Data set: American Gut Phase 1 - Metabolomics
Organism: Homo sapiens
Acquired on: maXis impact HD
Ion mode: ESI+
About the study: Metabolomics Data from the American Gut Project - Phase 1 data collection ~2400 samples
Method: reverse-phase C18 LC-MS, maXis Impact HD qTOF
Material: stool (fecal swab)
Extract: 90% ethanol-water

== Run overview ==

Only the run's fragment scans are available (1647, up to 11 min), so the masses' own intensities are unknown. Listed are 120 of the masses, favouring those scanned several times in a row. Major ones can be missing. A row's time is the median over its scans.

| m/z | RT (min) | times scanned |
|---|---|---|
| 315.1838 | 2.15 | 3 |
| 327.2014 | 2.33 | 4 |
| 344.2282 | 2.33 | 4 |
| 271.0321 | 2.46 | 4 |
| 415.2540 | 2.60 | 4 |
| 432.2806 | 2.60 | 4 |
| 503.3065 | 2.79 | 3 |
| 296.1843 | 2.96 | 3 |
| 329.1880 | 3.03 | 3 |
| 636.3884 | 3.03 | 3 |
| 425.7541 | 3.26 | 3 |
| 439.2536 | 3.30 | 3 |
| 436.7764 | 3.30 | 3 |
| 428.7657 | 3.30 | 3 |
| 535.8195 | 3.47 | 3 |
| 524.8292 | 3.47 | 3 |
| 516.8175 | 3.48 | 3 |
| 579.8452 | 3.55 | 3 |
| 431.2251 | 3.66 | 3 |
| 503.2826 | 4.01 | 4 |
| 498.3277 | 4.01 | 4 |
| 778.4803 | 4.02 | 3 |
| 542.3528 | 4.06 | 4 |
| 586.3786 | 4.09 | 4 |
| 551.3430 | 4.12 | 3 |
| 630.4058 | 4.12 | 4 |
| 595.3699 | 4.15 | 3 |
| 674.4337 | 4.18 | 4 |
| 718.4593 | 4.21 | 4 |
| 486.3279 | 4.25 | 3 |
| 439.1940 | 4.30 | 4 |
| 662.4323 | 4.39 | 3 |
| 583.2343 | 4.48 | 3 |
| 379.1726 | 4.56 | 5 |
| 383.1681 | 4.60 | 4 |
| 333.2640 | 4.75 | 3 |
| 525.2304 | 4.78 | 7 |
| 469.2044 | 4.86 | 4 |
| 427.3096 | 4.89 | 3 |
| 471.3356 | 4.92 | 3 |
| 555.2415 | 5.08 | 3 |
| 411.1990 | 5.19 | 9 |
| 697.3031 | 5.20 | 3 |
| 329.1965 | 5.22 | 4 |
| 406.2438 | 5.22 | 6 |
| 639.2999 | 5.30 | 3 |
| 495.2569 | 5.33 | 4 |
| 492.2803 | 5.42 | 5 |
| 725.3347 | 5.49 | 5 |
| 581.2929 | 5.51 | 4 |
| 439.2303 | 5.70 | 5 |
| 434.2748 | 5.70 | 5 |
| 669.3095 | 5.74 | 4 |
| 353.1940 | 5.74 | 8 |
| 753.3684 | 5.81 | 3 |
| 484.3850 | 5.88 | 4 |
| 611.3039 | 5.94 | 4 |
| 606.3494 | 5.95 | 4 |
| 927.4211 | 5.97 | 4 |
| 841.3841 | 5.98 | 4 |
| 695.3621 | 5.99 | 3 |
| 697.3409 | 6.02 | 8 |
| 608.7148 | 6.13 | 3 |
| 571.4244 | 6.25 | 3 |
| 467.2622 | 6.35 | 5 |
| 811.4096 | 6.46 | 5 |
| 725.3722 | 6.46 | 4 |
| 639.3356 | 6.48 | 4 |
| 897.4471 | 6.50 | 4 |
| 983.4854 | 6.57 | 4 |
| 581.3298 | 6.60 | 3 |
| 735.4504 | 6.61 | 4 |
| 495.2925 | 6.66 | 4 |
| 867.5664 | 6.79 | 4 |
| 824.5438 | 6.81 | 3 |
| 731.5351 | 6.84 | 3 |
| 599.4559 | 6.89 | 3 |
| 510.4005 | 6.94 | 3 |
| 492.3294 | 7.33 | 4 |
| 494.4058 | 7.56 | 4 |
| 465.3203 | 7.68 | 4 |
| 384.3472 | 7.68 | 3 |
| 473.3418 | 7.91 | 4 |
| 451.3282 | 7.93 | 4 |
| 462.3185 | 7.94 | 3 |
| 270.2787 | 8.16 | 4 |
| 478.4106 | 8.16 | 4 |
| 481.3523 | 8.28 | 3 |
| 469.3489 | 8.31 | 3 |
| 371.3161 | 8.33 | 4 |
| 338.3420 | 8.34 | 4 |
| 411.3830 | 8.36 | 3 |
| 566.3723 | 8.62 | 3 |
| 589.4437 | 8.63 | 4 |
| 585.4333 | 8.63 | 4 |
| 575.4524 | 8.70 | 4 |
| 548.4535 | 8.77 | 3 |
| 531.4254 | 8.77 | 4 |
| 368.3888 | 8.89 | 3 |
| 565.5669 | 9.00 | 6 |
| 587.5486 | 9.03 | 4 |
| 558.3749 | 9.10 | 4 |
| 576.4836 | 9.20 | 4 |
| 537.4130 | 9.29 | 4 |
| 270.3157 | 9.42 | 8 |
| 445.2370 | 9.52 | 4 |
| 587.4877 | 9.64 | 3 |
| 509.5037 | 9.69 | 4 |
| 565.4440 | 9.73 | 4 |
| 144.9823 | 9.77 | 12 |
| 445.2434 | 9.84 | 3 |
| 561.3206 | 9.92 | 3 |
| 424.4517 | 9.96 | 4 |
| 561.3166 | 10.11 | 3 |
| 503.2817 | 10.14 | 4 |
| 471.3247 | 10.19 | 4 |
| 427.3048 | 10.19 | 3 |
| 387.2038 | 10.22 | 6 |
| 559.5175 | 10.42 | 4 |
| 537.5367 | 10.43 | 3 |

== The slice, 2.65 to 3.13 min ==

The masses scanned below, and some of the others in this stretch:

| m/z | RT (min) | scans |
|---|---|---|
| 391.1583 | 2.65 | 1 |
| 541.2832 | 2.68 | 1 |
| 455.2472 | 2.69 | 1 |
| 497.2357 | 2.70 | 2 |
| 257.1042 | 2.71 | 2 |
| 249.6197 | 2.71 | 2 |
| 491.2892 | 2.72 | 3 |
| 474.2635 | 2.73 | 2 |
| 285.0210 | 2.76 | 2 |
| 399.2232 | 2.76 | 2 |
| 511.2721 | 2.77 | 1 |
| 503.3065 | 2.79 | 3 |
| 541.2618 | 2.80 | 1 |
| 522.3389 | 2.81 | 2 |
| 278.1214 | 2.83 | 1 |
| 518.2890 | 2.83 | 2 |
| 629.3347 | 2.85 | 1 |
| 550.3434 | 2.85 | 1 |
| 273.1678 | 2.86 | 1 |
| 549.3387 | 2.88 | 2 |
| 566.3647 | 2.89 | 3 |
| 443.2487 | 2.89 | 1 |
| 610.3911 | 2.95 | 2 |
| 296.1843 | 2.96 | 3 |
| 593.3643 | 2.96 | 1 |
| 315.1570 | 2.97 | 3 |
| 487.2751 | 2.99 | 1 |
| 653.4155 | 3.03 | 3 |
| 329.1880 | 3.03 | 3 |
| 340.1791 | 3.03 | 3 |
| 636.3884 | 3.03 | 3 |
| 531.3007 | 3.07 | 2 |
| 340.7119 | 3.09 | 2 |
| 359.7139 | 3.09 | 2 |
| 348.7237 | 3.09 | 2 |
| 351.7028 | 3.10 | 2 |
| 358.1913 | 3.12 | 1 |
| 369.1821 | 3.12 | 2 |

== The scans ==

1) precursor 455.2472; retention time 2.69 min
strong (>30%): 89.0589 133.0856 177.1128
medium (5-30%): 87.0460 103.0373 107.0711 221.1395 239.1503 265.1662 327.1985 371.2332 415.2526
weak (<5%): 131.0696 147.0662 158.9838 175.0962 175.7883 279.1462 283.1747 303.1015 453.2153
Ion formula probably C20H39O11+. A better scan would help confirm this.
Peak assignments: 89.0589 C4H9O2+; 107.0711 C4H11O3+; 175.0962 C8H15O4+

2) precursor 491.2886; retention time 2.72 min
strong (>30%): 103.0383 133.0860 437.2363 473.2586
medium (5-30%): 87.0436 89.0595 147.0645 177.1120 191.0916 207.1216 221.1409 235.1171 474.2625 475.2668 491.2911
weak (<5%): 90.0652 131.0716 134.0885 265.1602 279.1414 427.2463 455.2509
Ion formula probably C28H44O5P+. The call may need more than this one scan.

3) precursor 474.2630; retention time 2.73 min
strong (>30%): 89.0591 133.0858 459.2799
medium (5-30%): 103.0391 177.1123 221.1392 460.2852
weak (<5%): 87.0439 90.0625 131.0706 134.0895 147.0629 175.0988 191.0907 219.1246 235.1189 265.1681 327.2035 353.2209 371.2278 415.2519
Fragments with one fitting formula: 103.0391 C4H7O3+, 89.0591 C4H9O2+.

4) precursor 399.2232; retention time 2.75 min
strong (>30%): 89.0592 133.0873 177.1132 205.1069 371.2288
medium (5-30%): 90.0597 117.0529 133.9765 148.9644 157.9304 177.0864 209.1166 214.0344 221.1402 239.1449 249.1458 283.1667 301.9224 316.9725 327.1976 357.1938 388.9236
Ion C17H35O10+, likely [M+H]+ of C17H34O10; structure open.

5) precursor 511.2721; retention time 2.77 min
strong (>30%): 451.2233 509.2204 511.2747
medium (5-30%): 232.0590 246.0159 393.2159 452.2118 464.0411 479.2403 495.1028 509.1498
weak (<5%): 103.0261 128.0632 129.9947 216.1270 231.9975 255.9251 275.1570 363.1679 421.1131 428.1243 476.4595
Ion formula probably C21H44NaO12+. Another ion of the same compound would help confirm this. Some main peaks are unassigned, so the spectrum may be mixed.

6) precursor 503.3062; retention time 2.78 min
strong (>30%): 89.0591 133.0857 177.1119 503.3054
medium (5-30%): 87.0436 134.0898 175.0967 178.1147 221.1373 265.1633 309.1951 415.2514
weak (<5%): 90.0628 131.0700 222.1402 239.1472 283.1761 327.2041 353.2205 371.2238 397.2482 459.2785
[M+H]+ of undecaethylene glycol (C22H46O12); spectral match. OCCOCCOCCOCCOCCOCCOCCOCCOCCOCCOCCO.
Peak assignments: 87.0436 C4H7O2+; 89.0591 C4H9O2+ (piece *CCOCCO); 131.0700 C6H11O3+; 175.0967 C8H15O4+; 221.1373 C10H21O5+ (piece *CCOCCOCCOCCOCCO); 239.1472 C10H23O6+ (piece *OCCOCCOCCOCCOCCO); 265.1633 C12H25O6+ (piece *CCOCCOCCOCCOCCOCCO); 283.1761 C12H27O7+ (piece *OCCOCCOCCOCCOCCOCCO); 503.3054 precursor

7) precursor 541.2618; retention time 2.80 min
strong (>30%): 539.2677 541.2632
Elutes with scan 6, and together they fit one molecule, C22H46O12, as [M+H]+ there and [M+K]+ here. The ion is then C22H46KO12+.

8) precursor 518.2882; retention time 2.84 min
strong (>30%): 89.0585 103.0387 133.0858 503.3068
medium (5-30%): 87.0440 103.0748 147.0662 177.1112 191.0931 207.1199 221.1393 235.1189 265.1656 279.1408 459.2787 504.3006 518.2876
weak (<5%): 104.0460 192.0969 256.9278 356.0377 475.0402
Fragments with one fitting formula: 103.0387 C4H7O3+, 87.0440 C4H7O2+.

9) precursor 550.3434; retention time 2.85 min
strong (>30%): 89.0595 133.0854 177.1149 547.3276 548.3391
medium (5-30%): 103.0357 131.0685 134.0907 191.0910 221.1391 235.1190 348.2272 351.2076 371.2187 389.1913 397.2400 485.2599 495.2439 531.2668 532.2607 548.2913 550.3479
The ion is C23H52NO13+.
Peak assignments: 89.0595 C4H9O2+; 191.0910 C8H15O5+; 221.1391 C10H21O5+; 550.3479 precursor

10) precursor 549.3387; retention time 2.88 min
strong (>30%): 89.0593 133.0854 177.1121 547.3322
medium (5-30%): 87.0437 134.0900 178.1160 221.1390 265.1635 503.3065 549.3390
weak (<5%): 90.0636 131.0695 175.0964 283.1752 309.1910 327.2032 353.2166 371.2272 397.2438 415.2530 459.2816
Fragments with one fitting formula: 89.0593 C4H9O2+, 87.0437 C4H7O2+.

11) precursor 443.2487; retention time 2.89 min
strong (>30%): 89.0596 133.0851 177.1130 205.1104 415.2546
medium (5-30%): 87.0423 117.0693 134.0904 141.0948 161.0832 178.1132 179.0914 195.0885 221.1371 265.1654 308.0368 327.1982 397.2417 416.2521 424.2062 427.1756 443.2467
Ion C19H39O11+, likely [M+H]+ of C19H38O11; structure open. A better scan would help confirm this.
Chance of each structure for C19H38O11 [M+H]+: O=C(O)CCOCCOCCOCCOCCOCCOCCOCCOCCO (27%); COC(=O)COCCOCCOCCOCCOCCOCCOCCOCCO (7%); something else (66%)
Peak assignments: 89.0596 C4H9O2+; 117.0693 C9H9+; 179.0914 C7H15O5+; 221.1371 C10H21O5+; 265.1654 C12H25O6+ loss of C7H14O5; 397.2417 C18H37O9+ loss of CH2O2; 415.2546 C18H39O10+ loss of CO; 443.2467 precursor

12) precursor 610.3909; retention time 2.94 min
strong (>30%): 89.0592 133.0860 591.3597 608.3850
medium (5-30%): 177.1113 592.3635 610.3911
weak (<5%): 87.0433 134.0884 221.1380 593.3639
Fragments with one fitting formula: 89.0592 C4H9O2+.

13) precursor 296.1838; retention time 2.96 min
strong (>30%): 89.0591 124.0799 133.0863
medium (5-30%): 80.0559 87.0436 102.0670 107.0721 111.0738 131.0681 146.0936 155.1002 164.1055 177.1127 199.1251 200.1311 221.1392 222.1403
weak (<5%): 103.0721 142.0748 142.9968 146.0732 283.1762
Fragments with one fitting formula: 89.0591 C4H9O2+, 87.0436 C4H7O2+.

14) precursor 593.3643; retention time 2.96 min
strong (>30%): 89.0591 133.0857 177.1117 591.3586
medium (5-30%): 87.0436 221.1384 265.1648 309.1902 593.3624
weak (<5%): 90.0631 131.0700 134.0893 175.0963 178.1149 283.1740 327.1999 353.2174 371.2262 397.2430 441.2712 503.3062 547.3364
Fragments with one fitting formula: 89.0591 C4H9O2+, 87.0436 C4H7O2+.

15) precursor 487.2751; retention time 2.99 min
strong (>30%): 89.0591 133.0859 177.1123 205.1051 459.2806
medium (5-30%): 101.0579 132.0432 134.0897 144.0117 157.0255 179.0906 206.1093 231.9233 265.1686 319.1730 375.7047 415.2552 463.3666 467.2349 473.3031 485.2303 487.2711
Ion formula probably C21H43O12+.
Peak assignments: 89.0591 C4H9O2+; 179.0906 C7H15O5+; 415.2552 C18H39O10+ loss of C3H4O2; 459.2806 C20H43O11+ loss of CO; 487.2711 precursor

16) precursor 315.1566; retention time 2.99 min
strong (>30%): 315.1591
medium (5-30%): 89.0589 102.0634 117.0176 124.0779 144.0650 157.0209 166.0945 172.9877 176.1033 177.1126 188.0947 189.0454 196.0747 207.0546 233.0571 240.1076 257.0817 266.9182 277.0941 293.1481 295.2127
Fragments with one fitting formula: 89.0589 C4H9O2+.

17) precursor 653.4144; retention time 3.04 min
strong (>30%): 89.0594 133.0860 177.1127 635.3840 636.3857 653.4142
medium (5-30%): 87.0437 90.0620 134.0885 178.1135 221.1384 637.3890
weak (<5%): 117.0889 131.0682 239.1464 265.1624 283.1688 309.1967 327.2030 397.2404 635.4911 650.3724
Fragments with one fitting formula: 89.0594 C4H9O2+, 87.0437 C4H7O2+.

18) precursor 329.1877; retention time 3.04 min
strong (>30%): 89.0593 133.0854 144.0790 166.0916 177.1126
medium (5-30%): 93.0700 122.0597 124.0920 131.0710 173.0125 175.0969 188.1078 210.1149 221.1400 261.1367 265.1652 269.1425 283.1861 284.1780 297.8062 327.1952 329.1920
Fragments with one fitting formula: 131.0710 C6H11O3+, 93.0700 C7H9+, 89.0593 C4H9O2+.

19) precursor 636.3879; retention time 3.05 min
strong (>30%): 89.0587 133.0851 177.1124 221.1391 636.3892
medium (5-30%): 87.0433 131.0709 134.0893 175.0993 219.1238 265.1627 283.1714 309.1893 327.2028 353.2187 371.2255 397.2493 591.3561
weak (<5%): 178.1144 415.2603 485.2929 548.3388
Fragments with one fitting formula: 131.0709 C6H11O3+, 89.0587 C4H9O2+, 87.0433 C4H7O2+.

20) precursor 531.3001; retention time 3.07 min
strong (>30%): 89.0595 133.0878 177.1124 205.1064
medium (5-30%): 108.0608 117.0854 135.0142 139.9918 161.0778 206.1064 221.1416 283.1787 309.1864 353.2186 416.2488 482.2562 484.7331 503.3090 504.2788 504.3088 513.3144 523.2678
Ion formula probably C23H47O13+. A better scan would help confirm this.

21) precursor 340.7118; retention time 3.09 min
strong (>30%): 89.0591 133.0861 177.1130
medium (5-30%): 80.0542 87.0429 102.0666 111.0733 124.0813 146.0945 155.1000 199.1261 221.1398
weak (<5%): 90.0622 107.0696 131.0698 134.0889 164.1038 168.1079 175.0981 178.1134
Fragments with one fitting formula: 89.0591 C4H9O2+.

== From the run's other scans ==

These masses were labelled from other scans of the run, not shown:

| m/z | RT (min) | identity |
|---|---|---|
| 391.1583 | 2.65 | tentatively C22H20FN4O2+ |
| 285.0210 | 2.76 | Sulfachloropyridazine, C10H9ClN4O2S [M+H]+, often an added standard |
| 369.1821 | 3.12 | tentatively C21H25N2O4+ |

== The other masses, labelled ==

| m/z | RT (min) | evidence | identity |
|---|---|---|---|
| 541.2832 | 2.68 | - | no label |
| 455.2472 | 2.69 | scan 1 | tentatively C20H39O11+ |
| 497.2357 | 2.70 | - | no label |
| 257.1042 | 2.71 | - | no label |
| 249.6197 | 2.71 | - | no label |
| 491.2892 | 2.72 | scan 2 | tentatively C28H44O5P+ |
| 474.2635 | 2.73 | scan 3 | no label |
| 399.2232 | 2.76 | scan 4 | probably C17H34O10 [M+H]+, in a PEG-type series, so probably a contaminant |
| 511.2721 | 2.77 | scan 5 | tentatively C21H44NaO12+ (the spectrum may be mixed) |
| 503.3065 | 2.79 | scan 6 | putatively undecaethylene glycol, C22H46O12 [M+H]+, usually a lab contaminant |
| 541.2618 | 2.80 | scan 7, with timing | probably [M+K]+ of the molecule that gives 503.3065 (putatively undecaethylene glycol), usually a lab contaminant |
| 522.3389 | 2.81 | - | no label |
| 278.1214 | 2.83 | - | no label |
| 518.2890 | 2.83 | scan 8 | no label |
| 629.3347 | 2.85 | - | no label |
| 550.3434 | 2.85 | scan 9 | C23H52NO13+ |
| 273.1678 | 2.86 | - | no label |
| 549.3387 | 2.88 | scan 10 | no label |
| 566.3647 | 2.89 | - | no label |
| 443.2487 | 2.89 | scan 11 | probably C19H38O11 [M+H]+, in a PEG-type series, so probably a contaminant |
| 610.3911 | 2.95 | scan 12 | no label |
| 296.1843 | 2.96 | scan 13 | no label |
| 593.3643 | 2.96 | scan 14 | no label |
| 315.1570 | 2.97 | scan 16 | no label |
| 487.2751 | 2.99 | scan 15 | tentatively C21H43O12+, in a PEG-type series, so probably a contaminant |
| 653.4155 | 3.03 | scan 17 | no label |
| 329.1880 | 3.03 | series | probably an ethoxylated polymer, in a series 44.026 Da apart in neutral mass |
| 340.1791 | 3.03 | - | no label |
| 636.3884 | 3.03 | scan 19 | no label |
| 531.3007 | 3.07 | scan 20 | tentatively C23H47O13+, in a PEG-type series, so probably a contaminant |
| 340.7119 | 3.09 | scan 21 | no label |
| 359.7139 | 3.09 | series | probably an ethoxylated polymer, in a series 44.026 Da apart in neutral mass |
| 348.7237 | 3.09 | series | probably an ethoxylated polymer, in a series 44.026 Da apart in neutral mass |
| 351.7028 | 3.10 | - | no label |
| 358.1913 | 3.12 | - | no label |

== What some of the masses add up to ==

- At 2.79 min, 2 masses probably come from one molecule, putatively undecaethylene glycol (C22H46O12), usually a lab contaminant: 503.3065 [M+H]+ and 541.2618 [M+K]+.